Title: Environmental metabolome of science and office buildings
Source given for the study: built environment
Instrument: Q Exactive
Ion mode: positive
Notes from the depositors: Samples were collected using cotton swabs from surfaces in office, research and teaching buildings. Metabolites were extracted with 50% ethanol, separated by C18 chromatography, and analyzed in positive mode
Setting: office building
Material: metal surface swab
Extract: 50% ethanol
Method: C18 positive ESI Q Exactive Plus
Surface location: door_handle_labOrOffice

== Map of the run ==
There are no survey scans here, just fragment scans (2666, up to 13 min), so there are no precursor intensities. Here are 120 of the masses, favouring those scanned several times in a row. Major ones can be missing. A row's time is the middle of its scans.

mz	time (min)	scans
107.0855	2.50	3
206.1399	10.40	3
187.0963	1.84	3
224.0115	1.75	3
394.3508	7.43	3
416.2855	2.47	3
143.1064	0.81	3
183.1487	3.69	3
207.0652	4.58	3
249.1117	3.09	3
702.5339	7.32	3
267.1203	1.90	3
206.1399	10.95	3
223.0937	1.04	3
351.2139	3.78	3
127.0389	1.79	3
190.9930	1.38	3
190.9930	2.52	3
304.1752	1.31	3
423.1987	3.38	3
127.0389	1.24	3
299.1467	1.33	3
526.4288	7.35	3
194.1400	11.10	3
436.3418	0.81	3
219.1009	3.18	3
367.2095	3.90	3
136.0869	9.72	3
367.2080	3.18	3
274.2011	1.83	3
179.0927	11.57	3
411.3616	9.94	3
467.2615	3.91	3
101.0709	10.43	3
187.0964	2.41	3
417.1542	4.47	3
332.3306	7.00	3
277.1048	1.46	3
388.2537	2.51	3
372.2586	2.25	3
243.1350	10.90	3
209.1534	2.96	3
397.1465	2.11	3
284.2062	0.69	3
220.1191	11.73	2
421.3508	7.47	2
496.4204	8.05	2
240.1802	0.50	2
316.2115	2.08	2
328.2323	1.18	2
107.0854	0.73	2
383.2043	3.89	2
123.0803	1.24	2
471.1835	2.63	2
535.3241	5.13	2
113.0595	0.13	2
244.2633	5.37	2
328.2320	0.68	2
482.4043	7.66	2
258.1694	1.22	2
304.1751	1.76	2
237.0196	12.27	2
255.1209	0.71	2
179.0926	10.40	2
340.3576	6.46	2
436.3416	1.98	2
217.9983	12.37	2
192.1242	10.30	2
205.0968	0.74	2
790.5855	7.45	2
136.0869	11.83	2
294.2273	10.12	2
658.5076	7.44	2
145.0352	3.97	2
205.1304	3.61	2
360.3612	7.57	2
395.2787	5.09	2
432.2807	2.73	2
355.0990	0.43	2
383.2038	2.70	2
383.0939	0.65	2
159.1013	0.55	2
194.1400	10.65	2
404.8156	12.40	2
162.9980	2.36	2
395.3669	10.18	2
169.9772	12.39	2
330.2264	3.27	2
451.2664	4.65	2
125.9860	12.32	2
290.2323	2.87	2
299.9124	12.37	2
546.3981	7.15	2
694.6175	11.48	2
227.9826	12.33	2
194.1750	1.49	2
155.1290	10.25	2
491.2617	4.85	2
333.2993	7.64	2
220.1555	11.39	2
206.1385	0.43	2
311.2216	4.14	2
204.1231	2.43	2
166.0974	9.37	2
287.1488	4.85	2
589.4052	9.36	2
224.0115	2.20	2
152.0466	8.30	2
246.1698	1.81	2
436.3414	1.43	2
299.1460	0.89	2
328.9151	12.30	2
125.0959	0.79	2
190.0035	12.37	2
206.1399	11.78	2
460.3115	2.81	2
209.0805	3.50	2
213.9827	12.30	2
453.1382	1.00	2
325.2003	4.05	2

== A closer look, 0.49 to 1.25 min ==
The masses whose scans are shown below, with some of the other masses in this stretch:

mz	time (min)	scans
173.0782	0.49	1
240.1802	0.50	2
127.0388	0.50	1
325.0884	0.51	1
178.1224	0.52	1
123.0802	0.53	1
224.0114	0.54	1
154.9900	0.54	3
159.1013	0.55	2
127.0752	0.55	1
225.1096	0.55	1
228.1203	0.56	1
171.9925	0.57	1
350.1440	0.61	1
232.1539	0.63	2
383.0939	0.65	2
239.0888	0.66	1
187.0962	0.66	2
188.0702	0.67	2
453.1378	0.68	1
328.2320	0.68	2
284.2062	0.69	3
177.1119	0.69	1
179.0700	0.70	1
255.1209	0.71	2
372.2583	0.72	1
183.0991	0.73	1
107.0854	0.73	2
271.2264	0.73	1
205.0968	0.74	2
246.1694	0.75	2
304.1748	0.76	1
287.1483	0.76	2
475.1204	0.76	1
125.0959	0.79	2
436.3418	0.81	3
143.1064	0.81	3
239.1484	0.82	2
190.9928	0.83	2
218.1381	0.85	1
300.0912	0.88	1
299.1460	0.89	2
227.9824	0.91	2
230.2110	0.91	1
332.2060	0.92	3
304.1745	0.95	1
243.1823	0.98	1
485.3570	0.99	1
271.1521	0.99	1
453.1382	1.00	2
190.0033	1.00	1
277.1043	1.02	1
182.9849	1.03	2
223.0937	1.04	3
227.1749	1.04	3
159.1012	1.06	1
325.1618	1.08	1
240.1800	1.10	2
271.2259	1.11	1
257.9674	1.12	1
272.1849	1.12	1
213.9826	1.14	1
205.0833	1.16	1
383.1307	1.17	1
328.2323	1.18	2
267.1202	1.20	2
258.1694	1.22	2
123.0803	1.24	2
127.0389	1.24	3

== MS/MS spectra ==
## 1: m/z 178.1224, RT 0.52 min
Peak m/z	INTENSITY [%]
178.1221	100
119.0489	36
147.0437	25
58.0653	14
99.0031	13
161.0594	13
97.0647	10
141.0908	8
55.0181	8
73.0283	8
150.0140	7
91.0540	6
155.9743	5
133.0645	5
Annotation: The ion is C11H16NO+.

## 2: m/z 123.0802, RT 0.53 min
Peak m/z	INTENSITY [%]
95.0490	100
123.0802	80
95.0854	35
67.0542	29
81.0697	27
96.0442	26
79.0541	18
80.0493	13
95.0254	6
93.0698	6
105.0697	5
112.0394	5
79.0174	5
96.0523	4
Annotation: C8H11O+; most likely C8H10O as [M+H]+. No structure assigned.
Structure candidates for C8H10O [M+H]+, most likely first: 6% 4-Ethylphenol, CCc1ccc(O)cc1 | 3% 2-Phenylethanol, OCCc1ccccc1 | 3% 2-Ethylphenol, CCc1ccccc1O | 88% not listed
Annotated peaks: 123.0802 C8H11O+ (precursor) | 105.0697 C8H9+ loss of H2O | 95.0854 C7H11+ loss of CO | 95.0490 C6H7O+ loss of C2H4 | 93.0698 C7H9+ loss of CH2O | 81.0697 C6H9+ loss of C2H2O | 79.0541 C6H7+ loss of C2H4O | 79.0174 C5H3O+ loss of C3H8 | 67.0542 C5H7+ loss of C3H4O

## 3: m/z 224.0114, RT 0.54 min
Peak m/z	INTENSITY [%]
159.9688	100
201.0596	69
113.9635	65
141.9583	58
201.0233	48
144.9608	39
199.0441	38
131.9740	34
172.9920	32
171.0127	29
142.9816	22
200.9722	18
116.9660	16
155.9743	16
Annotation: Likely iron adduct ion: FeC7H10N3O2+. A better scan would help confirm this.

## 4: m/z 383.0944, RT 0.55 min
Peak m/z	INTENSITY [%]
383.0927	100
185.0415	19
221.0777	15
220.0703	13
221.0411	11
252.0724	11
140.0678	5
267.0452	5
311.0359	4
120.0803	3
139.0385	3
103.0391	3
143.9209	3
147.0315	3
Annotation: Neutral losses: C6H10O5 to 221.0411. Small ions: 120.0803 C8H10N+, 103.0391 C4H7O3+. Possible markers: 120.0803 (phenylalanine immonium). No confident formula. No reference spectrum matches.

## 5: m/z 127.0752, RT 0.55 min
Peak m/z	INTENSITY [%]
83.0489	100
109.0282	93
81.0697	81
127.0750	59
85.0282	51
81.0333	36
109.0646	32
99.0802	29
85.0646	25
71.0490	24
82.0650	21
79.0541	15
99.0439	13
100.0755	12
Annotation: C7H11O2+; most likely C7H10O2 as [M+H]+. No structure assigned.
Annotated peaks: 127.0750 C7H11O2+ (precursor) | 109.0646 C7H9O+ loss of H2O | 99.0802 C6H11O+ loss of CO | 99.0439 C5H7O2+ loss of C2H4 | 85.0646 C5H9O+ loss of C2H2O | 85.0282 C4H5O2+ loss of C3H6 | 83.0489 C5H7O+ loss of C2H4O | 81.0697 C6H9+ loss of CH2O2 | 81.0333 C5H5O+ loss of C2H6O | 79.0541 C6H7+ loss of CH4O2 | 71.0490 C4H7O+ loss of C3H4O

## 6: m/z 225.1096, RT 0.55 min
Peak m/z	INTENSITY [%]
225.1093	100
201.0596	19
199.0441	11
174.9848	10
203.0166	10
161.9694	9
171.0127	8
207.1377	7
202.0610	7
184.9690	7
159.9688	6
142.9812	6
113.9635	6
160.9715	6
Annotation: Best ion formula, uncertain: C10H18NaO4+. A better scan would help confirm this.

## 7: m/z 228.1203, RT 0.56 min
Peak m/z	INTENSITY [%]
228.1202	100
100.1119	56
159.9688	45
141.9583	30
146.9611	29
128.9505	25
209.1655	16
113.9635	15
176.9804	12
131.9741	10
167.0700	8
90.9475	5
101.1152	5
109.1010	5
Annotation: Best ion formula, uncertain: C9H19NNaO4+. Another ion of the same compound would help confirm this.

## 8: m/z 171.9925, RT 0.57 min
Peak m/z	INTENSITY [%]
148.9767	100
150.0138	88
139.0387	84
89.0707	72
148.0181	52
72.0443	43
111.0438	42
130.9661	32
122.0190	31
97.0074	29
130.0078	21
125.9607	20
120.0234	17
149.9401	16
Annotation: Reads as inorganic or metal-containing ion. A better scan would help confirm this.

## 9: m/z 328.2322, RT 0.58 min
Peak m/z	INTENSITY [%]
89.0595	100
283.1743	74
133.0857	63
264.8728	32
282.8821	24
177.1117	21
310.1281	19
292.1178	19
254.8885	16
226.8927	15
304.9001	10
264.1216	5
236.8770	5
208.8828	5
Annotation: Best ion formula, uncertain: C14H34NO7+.
Structure candidates for C14H30O7 [M+NH4]+, most likely first: 28% CCOCCOCCOCCOCCOCCOCCO | 7% CCC(O)COCCOCCOCCOCCOCCO | 65% not listed
Annotated peaks: 283.1743 C12H27O7+ loss of C2H7N | 177.1117 C8H17O4+ | 133.0857 C6H13O3+ | 89.0595 C4H9O2+

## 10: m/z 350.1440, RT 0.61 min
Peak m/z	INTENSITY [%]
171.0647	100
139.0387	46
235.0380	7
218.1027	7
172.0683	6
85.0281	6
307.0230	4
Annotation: C14H24NO9+; most likely C14H20O9 as [M+NH4]+. No structure assigned.
Structure candidates for C14H20O9 [M+NH4]+, most likely first: 23% Koaburaside, COc1cc(OC2OC(CO)C(O)C(O)C2O)cc(OC)c1O | 10% Leonuriside A, COc1cc(O)cc(OC)c1OC1OC(CO)C(O)C(O)C1O | 5% COc1ccc(O)c(OC2OC(CO)C(O)C(O)C2O)c1OC | 62% not listed
Annotated peaks: 218.1027 C9H16NO5+ | 171.0647 C8H11O4+ | 139.0387 C7H7O3+ | 85.0281 C4H5O2+

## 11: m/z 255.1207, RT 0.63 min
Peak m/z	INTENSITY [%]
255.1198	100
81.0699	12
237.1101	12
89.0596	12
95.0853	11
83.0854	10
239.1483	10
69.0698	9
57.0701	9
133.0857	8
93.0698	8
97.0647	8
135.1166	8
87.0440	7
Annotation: C11H20NaO5+; most likely C11H20O5 as [M+Na]+. No structure assigned.
Annotated peaks: 255.1198 C11H20NaO5+ (precursor) | 237.1101 C11H18NaO4+ loss of H2O | 135.1166 C10H15+ | 133.0857 C6H13O3+ | 97.0647 C6H9O+ | 95.0853 C7H11+ | 93.0698 C7H9+ | 89.0596 C4H9O2+ | 87.0440 C4H7O2+ | 83.0854 C6H11+ | 81.0699 C6H9+ | 69.0698 C5H9+ | 57.0701 C4H9+

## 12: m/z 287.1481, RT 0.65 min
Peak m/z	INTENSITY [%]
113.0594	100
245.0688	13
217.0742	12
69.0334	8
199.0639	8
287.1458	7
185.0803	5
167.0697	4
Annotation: [M+H]+ of C14H22O6, probably C=C(C)C(=O)OCCOCCOCCOC(=O)C(=C)C.
Structure candidates for C14H22O6 [M+H]+, most likely first: 74% C=C(C)C(=O)OCCOCCOCCOC(=O)C(=C)C | 26% not listed
Annotated peaks: 287.1458 C14H23O6+ (precursor) | 185.0803 C9H13O4+ | 167.0697 C9H11O3+ | 113.0594 C6H9O2+ from *CCOC(=O)C(=C)C | 69.0334 C4H5O+ from *C(=O)C(=C)C

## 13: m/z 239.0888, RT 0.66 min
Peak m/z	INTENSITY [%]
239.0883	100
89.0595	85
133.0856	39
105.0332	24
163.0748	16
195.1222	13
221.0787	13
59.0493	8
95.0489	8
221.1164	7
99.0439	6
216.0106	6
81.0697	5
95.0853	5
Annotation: C10H16NaO5+; most likely C10H16O5 as [M+Na]+. No structure assigned. A better scan would help confirm this.
Annotated peaks: 239.0883 C10H16NaO5+ (precursor) | 221.0787 C10H14NaO4+ loss of H2O | 163.0748 C10H11O2+ | 133.0856 C6H13O3+ | 105.0332 C7H5O+ | 99.0439 C5H7O2+ | 95.0853 C7H11+ | 95.0489 C6H7O+ | 89.0595 C4H9O2+ | 81.0697 C6H9+ | 59.0493 C3H7O+

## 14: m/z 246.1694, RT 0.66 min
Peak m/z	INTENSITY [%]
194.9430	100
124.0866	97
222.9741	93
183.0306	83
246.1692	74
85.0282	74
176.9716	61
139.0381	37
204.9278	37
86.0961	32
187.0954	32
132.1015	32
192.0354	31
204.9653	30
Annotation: The ion is C12H24NO4+. A better scan would help confirm this. Some main peaks are unassigned, so the spectrum may be mixed.

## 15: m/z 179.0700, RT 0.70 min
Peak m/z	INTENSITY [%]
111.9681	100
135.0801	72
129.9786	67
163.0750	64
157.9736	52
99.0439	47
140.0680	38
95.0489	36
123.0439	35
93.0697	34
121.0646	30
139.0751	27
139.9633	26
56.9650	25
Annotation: C10H11O3+; most likely C10H10O3 as [M+H]+. No structure assigned. Some main peaks are unassigned, so the spectrum may be mixed.

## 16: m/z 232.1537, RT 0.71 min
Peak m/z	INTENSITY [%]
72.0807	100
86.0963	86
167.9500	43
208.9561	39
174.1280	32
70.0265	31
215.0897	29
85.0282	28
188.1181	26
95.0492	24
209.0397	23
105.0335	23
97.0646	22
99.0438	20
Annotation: Best ion formula, uncertain: C11H22NO4+.
Annotated peaks: 105.0335 C7H5O+ | 99.0438 C5H7O2+ | 97.0646 C6H9O+ | 95.0492 C6H7O+ | 86.0963 C5H12N+ | 85.0282 C4H5O2+ | 72.0807 C4H10N+

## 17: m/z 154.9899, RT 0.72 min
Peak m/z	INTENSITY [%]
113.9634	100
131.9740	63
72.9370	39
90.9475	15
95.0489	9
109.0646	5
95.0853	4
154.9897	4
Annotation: Reads as inorganic or metal-containing ion.

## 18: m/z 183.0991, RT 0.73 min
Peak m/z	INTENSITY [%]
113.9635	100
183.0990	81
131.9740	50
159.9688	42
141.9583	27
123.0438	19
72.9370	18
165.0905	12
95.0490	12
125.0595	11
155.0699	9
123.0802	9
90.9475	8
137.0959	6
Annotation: The ion is C6H11N6O+. A better scan would help confirm this. Some main peaks are unassigned, so the spectrum may be mixed.

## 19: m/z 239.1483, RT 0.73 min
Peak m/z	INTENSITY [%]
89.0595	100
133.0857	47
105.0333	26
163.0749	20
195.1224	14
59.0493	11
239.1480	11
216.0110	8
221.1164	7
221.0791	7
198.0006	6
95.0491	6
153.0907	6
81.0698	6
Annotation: [M+H]+ of C10H22O6; probably pentaethylene glycol, OCCOCCOCCOCCOCCO or a near isomer.
Structure candidates for C10H22O6 [M+H]+, most likely first: 39% pentaethylene glycol, OCCOCCOCCOCCOCCO | 61% not listed
Annotated peaks: 239.1480 C10H23O6+ (precursor) | 195.1224 C8H19O5+ loss of C2H4O | 153.0907 C9H13O2+ | 133.0857 C6H13O3+ | 105.0333 C7H5O+ | 95.0491 C6H7O+ | 89.0595 C4H9O2+ | 81.0698 C6H9+ | 59.0493 C3H7O+

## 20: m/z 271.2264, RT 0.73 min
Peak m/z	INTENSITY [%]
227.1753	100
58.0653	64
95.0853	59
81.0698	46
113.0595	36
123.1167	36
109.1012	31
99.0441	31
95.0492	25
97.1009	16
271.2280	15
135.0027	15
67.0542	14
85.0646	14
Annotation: C16H31O3+; most likely C16H30O3 as [M+H]+. No structure assigned.
Annotated peaks: 271.2280 C16H31O3+ (precursor) | 123.1167 C9H15+ | 113.0595 C6H9O2+ | 109.1012 C8H13+ | 99.0441 C5H7O2+ | 97.1009 C7H13+ | 95.0853 C7H11+ | 95.0492 C6H7O+ | 85.0646 C5H9O+ | 81.0698 C6H9+ | 67.0542 C5H7+

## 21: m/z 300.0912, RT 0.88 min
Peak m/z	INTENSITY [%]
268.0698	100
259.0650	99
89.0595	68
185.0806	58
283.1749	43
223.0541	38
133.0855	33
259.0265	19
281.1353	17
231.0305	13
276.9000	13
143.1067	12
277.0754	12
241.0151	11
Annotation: Small ions: 143.1067 C8H15O2+, 89.0595 C4H9O2+. Possible markers: 89.0595 (polyethylene glycol unit). No confident formula. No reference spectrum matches.

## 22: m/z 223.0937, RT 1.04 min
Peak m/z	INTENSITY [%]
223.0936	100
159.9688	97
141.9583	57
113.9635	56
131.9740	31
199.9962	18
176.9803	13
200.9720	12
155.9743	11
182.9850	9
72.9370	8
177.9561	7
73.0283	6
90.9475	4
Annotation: Best ion formula, uncertain: C10H16NaO4+. Another ion of the same compound would help confirm this. Some main peaks are unassigned, so the spectrum may be mixed.

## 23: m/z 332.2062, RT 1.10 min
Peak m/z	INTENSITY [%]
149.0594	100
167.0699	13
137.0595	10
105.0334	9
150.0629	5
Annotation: C16H30NO6+; most likely C16H26O6 as [M+NH4]+. No structure assigned. A better scan would help confirm this.
Annotated peaks: 167.0699 C9H11O3+ | 149.0594 C9H9O2+ | 137.0595 C8H9O2+ | 105.0334 C7H5O+

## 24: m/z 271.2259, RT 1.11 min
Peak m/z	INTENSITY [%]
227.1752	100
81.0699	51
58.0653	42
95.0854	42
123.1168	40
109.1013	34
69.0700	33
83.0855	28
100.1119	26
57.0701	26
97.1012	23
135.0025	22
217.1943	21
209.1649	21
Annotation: C16H31O3+; most likely C16H30O3 as [M+H]+. No structure assigned.
Annotated peaks: 217.1943 C16H25+ loss of 3 H2O | 123.1168 C9H15+ | 109.1013 C8H13+ | 97.1012 C7H13+ | 95.0854 C7H11+ | 83.0855 C6H11+ | 81.0699 C6H9+ | 69.0700 C5H9+ | 57.0701 C4H9+

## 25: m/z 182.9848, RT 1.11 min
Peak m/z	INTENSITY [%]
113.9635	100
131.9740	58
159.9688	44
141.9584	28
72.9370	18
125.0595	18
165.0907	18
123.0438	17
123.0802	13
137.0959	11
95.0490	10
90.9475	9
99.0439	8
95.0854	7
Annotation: Likely iron adduct ion: FeC5H7N2O2+. A better scan would help confirm this.

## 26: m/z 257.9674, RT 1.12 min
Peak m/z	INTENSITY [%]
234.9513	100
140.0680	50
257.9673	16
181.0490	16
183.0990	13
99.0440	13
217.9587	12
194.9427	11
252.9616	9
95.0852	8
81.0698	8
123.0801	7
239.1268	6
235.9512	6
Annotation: No confident formula. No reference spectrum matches.

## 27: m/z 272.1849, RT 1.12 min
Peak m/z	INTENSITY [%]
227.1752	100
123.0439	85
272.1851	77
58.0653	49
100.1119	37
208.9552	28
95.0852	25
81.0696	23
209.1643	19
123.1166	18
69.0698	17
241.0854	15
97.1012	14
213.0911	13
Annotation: C14H26NO4+; most likely C14H25NO4 as [M+H]+. No structure assigned.
Structure candidates for C14H25NO4 [M+H]+, most likely first: 20% CC1(C)CC(OC(=O)CCCC(=O)O)CC(C)(C)N1 | 16% COC(=O)CCC(=O)OC1CC(C)(C)NC(C)(C)C1 | 3% CC(CC(=O)OC1CC(C)(C)NC(C)(C)C1)C(=O)O | 61% not listed
Annotated peaks: 272.1851 C14H26NO4+ (precursor) | 123.1166 C9H15+ | 123.0439 C7H7O2+ | 100.1119 C6H14N+ | 97.1012 C7H13+ | 95.0852 C7H11+ | 81.0696 C6H9+ | 69.0698 C5H9+ | 58.0653 C3H8N+

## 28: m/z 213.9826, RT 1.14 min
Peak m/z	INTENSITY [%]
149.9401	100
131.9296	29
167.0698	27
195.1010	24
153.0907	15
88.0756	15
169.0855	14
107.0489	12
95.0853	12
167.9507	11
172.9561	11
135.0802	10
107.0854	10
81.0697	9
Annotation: No confident formula. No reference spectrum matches.

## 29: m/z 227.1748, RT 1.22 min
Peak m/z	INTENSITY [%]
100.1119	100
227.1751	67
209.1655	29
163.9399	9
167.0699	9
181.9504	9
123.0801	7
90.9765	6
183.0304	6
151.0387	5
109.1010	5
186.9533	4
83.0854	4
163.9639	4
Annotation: Best ion formula, uncertain: C12H23N2O2+.
Annotated peaks: 227.1751 C12H23N2O2+ (precursor) | 209.1655 C12H21N2O+ loss of H2O | 123.0801 C8H11O+ | 109.1010 C8H13+ | 100.1119 C6H14N+ | 83.0854 C6H11+

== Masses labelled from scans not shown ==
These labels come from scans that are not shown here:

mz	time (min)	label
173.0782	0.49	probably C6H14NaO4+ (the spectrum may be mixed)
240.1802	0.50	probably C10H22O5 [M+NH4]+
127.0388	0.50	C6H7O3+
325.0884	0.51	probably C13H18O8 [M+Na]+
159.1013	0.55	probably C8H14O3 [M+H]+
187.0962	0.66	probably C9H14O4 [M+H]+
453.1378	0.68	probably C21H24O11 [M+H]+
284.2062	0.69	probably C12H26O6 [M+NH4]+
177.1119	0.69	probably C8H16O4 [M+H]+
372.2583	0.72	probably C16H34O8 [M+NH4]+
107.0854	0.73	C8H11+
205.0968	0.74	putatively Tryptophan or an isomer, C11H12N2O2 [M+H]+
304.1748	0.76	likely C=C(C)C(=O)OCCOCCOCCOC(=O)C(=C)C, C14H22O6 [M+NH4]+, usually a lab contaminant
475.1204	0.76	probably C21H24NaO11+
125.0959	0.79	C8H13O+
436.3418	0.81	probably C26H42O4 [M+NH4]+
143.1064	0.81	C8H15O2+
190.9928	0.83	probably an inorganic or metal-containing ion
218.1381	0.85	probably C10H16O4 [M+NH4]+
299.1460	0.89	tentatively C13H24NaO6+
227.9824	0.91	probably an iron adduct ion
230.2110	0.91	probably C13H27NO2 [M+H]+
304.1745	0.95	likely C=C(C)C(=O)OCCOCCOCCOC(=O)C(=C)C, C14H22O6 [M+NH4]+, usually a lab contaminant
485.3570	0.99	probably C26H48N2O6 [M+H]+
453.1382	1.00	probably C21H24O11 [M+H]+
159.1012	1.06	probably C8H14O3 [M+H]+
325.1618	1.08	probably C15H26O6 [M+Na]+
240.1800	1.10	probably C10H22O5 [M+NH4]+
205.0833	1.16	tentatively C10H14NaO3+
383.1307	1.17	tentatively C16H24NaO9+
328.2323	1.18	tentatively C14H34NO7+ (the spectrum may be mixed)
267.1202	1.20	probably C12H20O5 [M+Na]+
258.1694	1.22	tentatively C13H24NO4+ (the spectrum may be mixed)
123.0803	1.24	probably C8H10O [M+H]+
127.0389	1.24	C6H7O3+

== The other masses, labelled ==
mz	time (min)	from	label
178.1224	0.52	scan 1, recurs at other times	probably C11H16NO+ (perhaps background, or a peak's tail)
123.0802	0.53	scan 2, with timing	probably [M+H-2H2O]+ of the molecule that gives 159.1013 (C8H14O3)
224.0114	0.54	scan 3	probably an iron adduct ion
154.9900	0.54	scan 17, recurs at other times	probably an inorganic or metal-containing ion (perhaps background, or a peak's tail)
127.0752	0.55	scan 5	probably C7H10O2 [M+H]+
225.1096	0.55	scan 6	tentatively C10H18NaO4+
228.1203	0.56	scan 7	tentatively C9H19NNaO4+
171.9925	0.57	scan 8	probably an inorganic or metal-containing ion
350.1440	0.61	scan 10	probably C14H20O9 [M+NH4]+
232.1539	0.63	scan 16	tentatively C11H22NO4+
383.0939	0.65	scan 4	no label
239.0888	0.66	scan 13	probably C10H16O5 [M+Na]+
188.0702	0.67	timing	probably [M+H-NH3]+ of the molecule that gives 205.0968 (putatively Tryptophan or an isomer)
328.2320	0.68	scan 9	tentatively C14H34NO7+
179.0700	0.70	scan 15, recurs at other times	probably C10H10O3 [M+H]+ (the spectrum may be mixed) (perhaps background, or a peak's tail)
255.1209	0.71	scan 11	probably C11H20O5 [M+Na]+
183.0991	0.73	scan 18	probably C6H11N6O+ (the spectrum may be mixed)
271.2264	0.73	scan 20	probably C16H30O3 [M+H]+
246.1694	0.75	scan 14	probably C12H24NO4+ (the spectrum may be mixed)
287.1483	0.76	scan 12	likely C=C(C)C(=O)OCCOCCOCCOC(=O)C(=C)C, C14H22O6 [M+H]+, usually a lab contaminant
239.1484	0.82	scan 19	likely pentaethylene glycol or an isomer, C10H22O6 [M+H]+, usually a lab contaminant
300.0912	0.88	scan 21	no label
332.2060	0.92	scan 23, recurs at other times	probably C16H26O6 [M+NH4]+ (perhaps background, or a peak's tail)
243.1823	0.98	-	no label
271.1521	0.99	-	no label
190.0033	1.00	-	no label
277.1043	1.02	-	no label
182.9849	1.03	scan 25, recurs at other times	probably an iron adduct ion (perhaps background, or a peak's tail)
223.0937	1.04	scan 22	tentatively C10H16NaO4+ (the spectrum may be mixed)
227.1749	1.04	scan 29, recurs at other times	tentatively C12H23N2O2+ (perhaps background, or a peak's tail)
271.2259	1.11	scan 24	probably C16H30O3 [M+H]+
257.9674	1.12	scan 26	no label
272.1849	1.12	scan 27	probably C14H25NO4 [M+H]+
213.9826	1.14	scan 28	no label

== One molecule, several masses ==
- At 0.55 min, 2 masses probably come from one molecule, C8H14O3: 159.1013 [M+H]+ and 123.0802 [M+H-2H2O]+.
- At 0.74 min, 2 masses probably come from one molecule, putatively Tryptophan or an isomer (C11H12N2O2): 205.0968 [M+H]+ and 188.0702 [M+H-NH3]+.